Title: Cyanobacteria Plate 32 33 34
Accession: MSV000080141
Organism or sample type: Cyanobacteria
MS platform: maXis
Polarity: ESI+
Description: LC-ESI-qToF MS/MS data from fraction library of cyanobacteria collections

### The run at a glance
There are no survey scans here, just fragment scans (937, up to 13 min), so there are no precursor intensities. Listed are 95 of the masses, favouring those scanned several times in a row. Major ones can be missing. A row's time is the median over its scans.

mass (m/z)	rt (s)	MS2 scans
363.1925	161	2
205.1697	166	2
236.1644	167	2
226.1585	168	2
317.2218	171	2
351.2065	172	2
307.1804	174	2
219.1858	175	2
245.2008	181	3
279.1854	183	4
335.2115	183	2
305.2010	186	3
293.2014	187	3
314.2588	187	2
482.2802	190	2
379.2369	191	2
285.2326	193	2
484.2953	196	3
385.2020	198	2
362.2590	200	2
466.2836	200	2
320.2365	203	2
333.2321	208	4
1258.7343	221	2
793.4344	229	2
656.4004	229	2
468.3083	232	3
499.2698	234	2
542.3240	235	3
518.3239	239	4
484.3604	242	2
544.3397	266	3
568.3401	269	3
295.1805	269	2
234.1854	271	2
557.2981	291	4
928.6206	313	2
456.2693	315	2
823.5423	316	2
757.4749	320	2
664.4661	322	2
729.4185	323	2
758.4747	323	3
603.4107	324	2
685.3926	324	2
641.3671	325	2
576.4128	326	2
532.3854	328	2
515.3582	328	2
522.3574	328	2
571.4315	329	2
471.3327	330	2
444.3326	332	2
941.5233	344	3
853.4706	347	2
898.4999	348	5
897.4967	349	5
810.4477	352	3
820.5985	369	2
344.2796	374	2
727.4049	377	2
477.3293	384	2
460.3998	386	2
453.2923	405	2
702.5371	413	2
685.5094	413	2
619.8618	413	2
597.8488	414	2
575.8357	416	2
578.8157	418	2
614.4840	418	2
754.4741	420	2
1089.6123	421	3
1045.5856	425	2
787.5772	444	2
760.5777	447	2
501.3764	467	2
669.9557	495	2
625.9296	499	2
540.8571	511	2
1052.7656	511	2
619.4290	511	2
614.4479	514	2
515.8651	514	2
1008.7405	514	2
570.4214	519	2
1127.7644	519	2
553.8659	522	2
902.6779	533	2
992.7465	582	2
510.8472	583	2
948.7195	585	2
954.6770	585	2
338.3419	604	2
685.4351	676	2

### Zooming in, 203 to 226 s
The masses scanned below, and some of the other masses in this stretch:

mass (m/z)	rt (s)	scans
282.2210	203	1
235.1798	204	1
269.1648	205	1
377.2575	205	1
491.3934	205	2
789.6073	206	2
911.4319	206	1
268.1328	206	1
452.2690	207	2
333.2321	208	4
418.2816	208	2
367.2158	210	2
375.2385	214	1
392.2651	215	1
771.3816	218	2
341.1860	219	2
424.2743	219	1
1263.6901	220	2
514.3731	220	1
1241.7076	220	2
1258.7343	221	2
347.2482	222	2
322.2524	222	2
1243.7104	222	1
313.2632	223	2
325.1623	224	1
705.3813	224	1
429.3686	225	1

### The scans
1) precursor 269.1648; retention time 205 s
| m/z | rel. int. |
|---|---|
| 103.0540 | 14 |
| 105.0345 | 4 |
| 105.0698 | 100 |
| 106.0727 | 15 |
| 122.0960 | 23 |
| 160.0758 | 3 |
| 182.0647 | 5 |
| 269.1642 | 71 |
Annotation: [M+H]+ of C17H20N2O; best candidate, uncertain: 1,3-Diphenethylurea, O=C(NCCc1ccccc1)NCCc1ccccc1. Class: Benzene and substituted derivatives.
Ranked candidates for C17H20N2O [M+H]+: 1,3-Diphenethylurea, O=C(NCCc1ccccc1)NCCc1ccccc1: 0.59; not listed: 0.41
Assigned peaks: 103.0540: C8H7+ (loss of C9H14N2O); 105.0698: C8H9+ (loss of C9H12N2O); 122.0960: C8H12N+ (loss of C9H9NO); 269.1642: C17H21N2O+ precursor

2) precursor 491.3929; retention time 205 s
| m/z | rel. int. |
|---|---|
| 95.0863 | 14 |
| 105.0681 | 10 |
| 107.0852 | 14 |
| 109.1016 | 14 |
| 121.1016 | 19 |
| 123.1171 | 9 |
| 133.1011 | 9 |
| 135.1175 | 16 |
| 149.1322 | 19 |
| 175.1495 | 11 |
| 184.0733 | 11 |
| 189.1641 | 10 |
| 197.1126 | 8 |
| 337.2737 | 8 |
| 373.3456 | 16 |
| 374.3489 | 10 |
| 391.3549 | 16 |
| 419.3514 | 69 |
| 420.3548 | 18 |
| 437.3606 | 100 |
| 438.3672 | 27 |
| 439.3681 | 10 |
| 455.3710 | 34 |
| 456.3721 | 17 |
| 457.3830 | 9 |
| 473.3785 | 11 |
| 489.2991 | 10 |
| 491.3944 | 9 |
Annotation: Ion C27H55O7+, likely [M+H]+ of C27H54O7; structure open.
Assigned peaks: 95.0863: C7H11+; 107.0852: C8H11+; 109.1016: C8H13+; 121.1016: C9H13+; 123.1171: C9H15+; 133.1011: C10H13+; 135.1175: C10H15+; 149.1322: C11H17+; 189.1641: C14H21+; 373.3456: C26H45O+; 391.3549: C26H47O2+; 419.3514: C27H47O3+; 437.3606: C27H49O4+ (loss of 3 H2O); 455.3710: C27H51O5+ (loss of 2 H2O); 491.3944: C27H55O7+ precursor

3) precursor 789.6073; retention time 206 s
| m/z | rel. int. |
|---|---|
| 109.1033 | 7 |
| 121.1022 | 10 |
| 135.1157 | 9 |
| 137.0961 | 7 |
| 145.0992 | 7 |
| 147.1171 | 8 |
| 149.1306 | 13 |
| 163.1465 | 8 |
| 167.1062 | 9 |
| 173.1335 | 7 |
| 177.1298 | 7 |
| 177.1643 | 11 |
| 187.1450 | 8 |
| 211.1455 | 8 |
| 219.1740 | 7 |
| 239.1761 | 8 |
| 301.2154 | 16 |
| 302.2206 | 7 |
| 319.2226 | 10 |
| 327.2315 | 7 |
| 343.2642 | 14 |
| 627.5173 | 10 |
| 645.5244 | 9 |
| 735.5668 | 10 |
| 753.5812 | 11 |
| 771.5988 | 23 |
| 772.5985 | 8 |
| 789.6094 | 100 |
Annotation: Tentative composition C44H85O11+.
Assigned peaks: 121.1022: C9H13+; 135.1157: C10H15+; 137.0961: C9H13O+; 147.1171: C11H15+; 167.1062: C10H15O2+; 173.1335: C13H17+; 177.1643: C13H21+; 219.1740: C15H23O+; 301.2154: C20H29O2+; 327.2315: C22H31O2+; 343.2642: C23H35O2+; 627.5173: C37H71O7+ (loss of C7H14O4); 771.5988: C44H83O10+ (loss of H2O); 789.6094: C44H85O11+ precursor

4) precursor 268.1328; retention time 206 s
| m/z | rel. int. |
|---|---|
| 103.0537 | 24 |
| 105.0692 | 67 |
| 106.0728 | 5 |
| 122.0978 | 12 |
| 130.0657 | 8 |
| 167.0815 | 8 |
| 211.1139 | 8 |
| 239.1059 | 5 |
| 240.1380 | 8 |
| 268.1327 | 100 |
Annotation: Ion C17H18NO2+, likely [M+H]+ of C17H17NO2; structure open.
Ranked candidates for C17H17NO2 [M+H]+: O=C(Cc1ccccc1)C(=O)NCCc1ccccc1 (in silico): 0.08; 3-phenyl-N-(2-phenylethyl)oxirane-2-carboxamide, O=C(NCCc1ccccc1)C1OC1c1ccccc1: 0.07; not listed: 0.85
Assigned peaks: 103.0537: C8H7+ (loss of C9H11NO2); 105.0692: C8H9+ (loss of C9H9NO2); 130.0657: C9H8N+ (loss of C8H10O2); 239.1059: C16H15O2+ (loss of CH3N); 240.1380: C16H18NO+ (loss of CO); 268.1327: C17H18NO2+ precursor

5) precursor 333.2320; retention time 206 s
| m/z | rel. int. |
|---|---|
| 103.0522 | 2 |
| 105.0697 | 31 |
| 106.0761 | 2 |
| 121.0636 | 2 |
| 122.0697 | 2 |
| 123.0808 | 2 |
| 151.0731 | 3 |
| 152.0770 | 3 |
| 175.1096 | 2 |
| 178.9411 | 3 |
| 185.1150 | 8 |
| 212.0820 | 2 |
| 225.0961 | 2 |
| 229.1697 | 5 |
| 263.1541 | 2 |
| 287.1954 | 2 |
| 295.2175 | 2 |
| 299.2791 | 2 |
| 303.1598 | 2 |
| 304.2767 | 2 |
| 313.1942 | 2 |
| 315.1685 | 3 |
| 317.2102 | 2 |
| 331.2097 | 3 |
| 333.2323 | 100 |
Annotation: Ion C23H29N2+, likely [M+H]+ of C23H28N2; structure open.
Assigned peaks: 105.0697: C8H9+; 229.1697: C15H21N2+ (loss of C8H8); 263.1541: C18H19N2+ (loss of C5H10); 295.2175: C20H27N2+ (loss of C3H2); 333.2323: C23H29N2+ precursor

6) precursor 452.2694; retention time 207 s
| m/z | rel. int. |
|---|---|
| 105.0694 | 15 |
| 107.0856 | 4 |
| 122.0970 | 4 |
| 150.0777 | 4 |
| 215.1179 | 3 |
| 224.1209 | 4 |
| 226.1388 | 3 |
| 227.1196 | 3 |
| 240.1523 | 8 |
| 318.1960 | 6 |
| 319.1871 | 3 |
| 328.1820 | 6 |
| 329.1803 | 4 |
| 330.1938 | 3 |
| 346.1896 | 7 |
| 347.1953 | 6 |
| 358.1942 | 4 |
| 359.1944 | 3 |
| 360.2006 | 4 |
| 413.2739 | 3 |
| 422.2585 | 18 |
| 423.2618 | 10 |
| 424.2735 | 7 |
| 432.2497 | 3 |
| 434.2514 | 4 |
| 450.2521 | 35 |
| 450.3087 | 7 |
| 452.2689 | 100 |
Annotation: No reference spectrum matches. No confident formula. Precursor loses CO to 424.2735, CH2O to 422.2585. Low-mass fragments fit 122.0970 C8H12N+, 107.0856 C8H11+, 105.0694 C8H9+.

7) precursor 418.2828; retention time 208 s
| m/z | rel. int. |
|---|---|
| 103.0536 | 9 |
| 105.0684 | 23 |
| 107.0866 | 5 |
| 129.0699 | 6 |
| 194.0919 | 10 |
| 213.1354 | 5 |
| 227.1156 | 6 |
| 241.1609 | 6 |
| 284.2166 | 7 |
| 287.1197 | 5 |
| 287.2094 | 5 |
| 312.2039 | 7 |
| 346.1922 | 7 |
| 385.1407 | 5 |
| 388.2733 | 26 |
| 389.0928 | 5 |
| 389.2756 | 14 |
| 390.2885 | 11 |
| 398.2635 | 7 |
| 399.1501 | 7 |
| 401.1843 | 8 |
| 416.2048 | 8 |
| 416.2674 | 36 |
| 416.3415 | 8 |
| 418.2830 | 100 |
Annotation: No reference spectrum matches. No confident formula. Precursor loses CO to 390.2885, CH2O to 388.2733. Low-mass fragments fit 129.0699 C10H9+, 107.0866 C8H11+, 103.0536 C8H7+.

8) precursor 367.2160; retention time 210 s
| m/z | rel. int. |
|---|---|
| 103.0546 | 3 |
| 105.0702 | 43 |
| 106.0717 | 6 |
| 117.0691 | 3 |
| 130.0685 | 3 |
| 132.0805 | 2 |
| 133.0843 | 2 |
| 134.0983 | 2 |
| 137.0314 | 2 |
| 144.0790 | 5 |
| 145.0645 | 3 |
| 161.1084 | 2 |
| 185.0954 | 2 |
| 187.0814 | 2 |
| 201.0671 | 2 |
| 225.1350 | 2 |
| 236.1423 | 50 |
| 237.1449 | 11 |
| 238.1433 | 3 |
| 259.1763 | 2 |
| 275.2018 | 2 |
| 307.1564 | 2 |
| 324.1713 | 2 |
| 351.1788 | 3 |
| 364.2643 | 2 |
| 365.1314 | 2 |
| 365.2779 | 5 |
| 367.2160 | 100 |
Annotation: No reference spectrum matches. No confident formula. Low-mass fragments fit 117.0691 C9H9+, 105.0702 C8H9+, 103.0546 C8H7+.

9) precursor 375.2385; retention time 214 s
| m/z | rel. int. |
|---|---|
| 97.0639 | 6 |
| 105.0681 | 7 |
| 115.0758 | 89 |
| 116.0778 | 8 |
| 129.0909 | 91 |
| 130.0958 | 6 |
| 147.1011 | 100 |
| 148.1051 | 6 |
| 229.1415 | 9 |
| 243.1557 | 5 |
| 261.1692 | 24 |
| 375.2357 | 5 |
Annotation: Ion C19H35O7+, likely [M+H]+ of C19H34O7; structure open.
Assigned peaks: 97.0639: C6H9O+; 115.0758: C6H11O2+; 129.0909: C7H13O2+; 147.1011: C7H15O3+; 261.1692: C13H25O5+ (loss of C6H10O2); 375.2357: C19H35O7+ precursor

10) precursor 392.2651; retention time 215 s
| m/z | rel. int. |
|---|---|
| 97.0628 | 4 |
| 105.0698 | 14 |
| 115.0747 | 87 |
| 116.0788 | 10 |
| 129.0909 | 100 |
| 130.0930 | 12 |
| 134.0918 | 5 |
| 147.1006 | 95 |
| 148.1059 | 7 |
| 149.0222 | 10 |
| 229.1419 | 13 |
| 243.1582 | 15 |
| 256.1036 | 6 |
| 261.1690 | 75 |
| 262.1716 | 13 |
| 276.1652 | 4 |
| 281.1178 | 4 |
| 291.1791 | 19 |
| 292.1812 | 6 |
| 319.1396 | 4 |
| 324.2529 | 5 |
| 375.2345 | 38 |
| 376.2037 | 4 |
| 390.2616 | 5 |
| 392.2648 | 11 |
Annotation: Appears at about the same time as scan 9, and together they fit one molecule, C19H34O7, as [M+H]+ there and [M+NH4]+ here. That would make the ion C19H38NO7+.
Assigned peaks: 105.0698: C8H9+; 115.0747: C6H11O2+; 129.0909: C7H13O2+; 147.1006: C7H15O3+; 149.0222: C8H5O3+; 229.1419: C12H21O4+ (loss of C7H17NO3); 243.1582: C13H23O4+ (loss of C6H15NO3); 261.1690: C13H25O5+ (loss of C6H13NO2); 291.1791: C14H27O6+ (loss of C5H11NO); 392.2648: C19H38NO7+ precursor

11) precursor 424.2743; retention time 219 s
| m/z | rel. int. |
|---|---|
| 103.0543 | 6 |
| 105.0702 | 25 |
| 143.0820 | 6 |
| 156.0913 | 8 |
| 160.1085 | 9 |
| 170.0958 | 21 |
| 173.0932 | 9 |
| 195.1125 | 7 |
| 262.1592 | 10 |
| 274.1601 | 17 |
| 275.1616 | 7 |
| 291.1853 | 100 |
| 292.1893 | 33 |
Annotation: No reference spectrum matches. No confident formula. Low-mass fragments fit 170.0958 C12H12N+, 105.0702 C8H9+, 103.0543 C8H7+.

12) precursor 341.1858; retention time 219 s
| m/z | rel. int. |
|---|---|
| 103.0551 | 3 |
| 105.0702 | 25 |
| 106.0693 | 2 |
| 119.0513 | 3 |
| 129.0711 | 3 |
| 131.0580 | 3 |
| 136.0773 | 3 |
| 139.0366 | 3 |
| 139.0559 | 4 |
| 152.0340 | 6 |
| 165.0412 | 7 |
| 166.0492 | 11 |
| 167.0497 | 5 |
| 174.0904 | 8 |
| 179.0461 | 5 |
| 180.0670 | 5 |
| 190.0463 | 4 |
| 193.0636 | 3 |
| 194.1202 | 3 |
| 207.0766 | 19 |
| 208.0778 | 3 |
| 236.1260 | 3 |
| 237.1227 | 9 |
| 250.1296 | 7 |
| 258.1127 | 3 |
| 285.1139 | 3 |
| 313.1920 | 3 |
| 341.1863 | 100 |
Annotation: Tentative composition C20H25N2O3+.
Assigned peaks: 103.0551: C8H7+; 105.0702: C8H9+; 152.0340: C7H6NO3+ (loss of C13H19N); 165.0412: C8H7NO3+•; 166.0492: C8H8NO3+ (loss of C12H17N); 174.0904: C11H12NO+ (loss of C9H13NO2); 179.0461: C8H7N2O3+ (loss of C12H18); 180.0670: C12H8N2+•; 193.0636: C14H9O+ (loss of C6H16N2O2); 207.0766: C10H11N2O3+ (loss of C10H14); 237.1227: C12H17N2O3+ (loss of C8H8); 250.1296: C13H18N2O3+•; 258.1127: C15H16NO3+ (loss of C5H9N); 313.1920: C19H25N2O2+ (loss of CO); 341.1863: C20H25N2O3+ precursor

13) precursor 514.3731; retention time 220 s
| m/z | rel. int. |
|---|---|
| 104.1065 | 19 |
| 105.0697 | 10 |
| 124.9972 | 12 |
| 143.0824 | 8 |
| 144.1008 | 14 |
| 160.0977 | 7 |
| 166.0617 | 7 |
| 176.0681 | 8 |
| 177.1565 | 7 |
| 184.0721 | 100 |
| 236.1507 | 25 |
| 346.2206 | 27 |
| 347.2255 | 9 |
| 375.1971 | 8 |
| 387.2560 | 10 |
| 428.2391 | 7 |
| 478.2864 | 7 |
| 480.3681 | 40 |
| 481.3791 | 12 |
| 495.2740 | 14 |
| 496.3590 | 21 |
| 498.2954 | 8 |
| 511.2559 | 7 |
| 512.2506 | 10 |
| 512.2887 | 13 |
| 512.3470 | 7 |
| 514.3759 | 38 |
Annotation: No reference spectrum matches. Formula candidates: C26H53NNaO7+ 0.62. If right, neutral C26H53NO7, [M+Na]+. Under C26H53NNaO7+: peaks explained: 496.3590 C26H51NNaO6+, 236.1507 C10H22NO5+, 160.0977 C7H14NO3+, 144.1008 C7H14NO2+, 105.0697 C8H9+, 104.1065 C5H14NO+.

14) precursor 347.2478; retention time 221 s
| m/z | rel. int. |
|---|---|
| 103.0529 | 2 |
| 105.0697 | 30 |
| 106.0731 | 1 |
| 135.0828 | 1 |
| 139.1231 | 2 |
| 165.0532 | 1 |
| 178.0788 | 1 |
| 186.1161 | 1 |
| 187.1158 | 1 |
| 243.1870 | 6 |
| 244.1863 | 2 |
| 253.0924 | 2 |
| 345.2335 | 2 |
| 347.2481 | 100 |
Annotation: Ion formula C24H31N2+; adduct and structure open.
Ranked candidates: 4,5-dimethyl-1,3-bis(2-phenylethyl)-2-propylimidazol-1-ium, CCCc1n(CCc2ccccc2)c(C)c(C)[n+]1CCc1ccccc1 as [M]+: 0.12; CC(N=CC1CCC(C=NC(C)c2ccccc2)CC1)c1ccccc1 as [M+H]+ (in silico): 0.03; not listed: 0.85
Assigned peaks: 105.0697: C8H9+; 139.1231: C8H15N2+; 243.1870: C16H23N2+ (loss of C8H8); 347.2481: C24H31N2+ precursor

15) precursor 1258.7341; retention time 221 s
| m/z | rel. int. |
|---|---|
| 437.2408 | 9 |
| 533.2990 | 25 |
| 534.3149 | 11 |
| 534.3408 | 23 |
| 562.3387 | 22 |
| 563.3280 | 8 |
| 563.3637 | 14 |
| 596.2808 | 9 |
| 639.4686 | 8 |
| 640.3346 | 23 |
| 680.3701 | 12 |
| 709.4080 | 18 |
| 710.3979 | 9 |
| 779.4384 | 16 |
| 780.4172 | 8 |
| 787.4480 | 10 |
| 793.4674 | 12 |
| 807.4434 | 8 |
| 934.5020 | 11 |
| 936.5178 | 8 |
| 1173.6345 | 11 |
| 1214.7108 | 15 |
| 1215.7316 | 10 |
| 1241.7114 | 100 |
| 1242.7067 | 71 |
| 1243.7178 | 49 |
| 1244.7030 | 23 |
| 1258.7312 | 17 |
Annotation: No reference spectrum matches. No confident formula. Precursor loses NH3 to 1241.7114, HNCO to 1215.7316.

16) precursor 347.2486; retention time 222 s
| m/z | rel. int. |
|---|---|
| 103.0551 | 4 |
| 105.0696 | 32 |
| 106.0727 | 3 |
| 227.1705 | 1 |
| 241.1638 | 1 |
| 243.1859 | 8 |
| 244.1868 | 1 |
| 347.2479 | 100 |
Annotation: Ion formula C24H31N2+; adduct and structure open.
Ranked candidates: 4,5-dimethyl-1,3-bis(2-phenylethyl)-2-propylimidazol-1-ium, CCCc1n(CCc2ccccc2)c(C)c(C)[n+]1CCc1ccccc1 as [M]+: 0.12; CC(N=CC1CCC(C=NC(C)c2ccccc2)CC1)c1ccccc1 as [M+H]+ (in silico): 0.03; not listed: 0.85
Assigned peaks: 103.0551: C8H7+; 105.0696: C8H9+; 243.1859: C16H23N2+ (loss of C8H8); 347.2479: C24H31N2+ precursor

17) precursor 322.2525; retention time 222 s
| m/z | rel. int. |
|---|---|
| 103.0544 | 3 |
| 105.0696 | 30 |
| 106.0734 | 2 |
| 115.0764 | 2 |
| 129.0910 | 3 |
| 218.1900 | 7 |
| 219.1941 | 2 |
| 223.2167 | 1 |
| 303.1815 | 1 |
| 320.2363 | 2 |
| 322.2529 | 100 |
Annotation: Ion C23H32N+, likely [M+H]+ of C23H31N; structure open.
Assigned peaks: 103.0544: C8H7+; 105.0696: C8H9+; 218.1900: C15H24N+ (loss of C8H8); 322.2529: C23H32N+ precursor

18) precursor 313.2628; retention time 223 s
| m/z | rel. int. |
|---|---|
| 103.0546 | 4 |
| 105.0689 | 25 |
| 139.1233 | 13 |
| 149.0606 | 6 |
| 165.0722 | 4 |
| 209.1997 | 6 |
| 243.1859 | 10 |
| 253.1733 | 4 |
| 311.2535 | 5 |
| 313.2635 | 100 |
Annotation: Tentative composition C21H33N2+. A better scan would help confirm this.
Assigned peaks: 103.0546: C8H7+; 105.0689: C8H9+; 139.1233: C8H15N2+ (loss of C13H18); 209.1997: C13H25N2+ (loss of C8H8); 243.1859: C16H23N2+ (loss of C5H10); 313.2635: C21H33N2+ precursor

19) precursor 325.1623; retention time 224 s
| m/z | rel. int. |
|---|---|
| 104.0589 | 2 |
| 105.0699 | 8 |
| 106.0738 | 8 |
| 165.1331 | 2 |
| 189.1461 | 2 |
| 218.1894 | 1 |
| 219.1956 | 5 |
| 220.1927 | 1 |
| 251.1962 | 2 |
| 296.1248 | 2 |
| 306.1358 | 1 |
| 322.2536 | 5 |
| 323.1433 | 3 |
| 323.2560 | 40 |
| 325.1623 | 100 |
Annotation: Tentative composition C15H26NaO6+. Another ion of the same compound would help confirm this.

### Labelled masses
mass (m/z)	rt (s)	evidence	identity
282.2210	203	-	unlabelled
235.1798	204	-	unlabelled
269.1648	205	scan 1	tentatively 1,3-Diphenethylurea, C17H20N2O [M+H]+
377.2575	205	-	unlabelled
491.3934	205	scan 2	probably C27H54O7 [M+H]+
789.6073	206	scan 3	tentatively C44H85O11+
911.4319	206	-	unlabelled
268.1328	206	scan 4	probably C17H17NO2 [M+H]+
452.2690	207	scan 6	unlabelled
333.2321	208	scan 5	probably C23H28N2 [M+H]+
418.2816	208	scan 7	unlabelled
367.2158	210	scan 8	unlabelled
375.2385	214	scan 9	probably C19H34O7 [M+H]+
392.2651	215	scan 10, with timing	probably [M+NH4]+ of the molecule that gives 375.2385 (C19H34O7)
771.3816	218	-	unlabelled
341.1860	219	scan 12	tentatively C20H25N2O3+
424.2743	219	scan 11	unlabelled
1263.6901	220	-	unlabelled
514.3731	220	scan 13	unlabelled
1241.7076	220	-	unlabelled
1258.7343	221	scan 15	unlabelled
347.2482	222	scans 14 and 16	C24H31N2+
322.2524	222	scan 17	probably C23H31N [M+H]+
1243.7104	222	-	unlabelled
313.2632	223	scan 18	tentatively C21H33N2+
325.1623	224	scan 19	tentatively C15H26NaO6+
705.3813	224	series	probably a PEG-type polymer or detergent, in a series with steps of C2H4O
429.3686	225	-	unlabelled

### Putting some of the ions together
- At 214 s, 2 masses probably come from one molecule, C19H34O7: 375.2385 [M+H]+ and 392.2651 [M+NH4]+.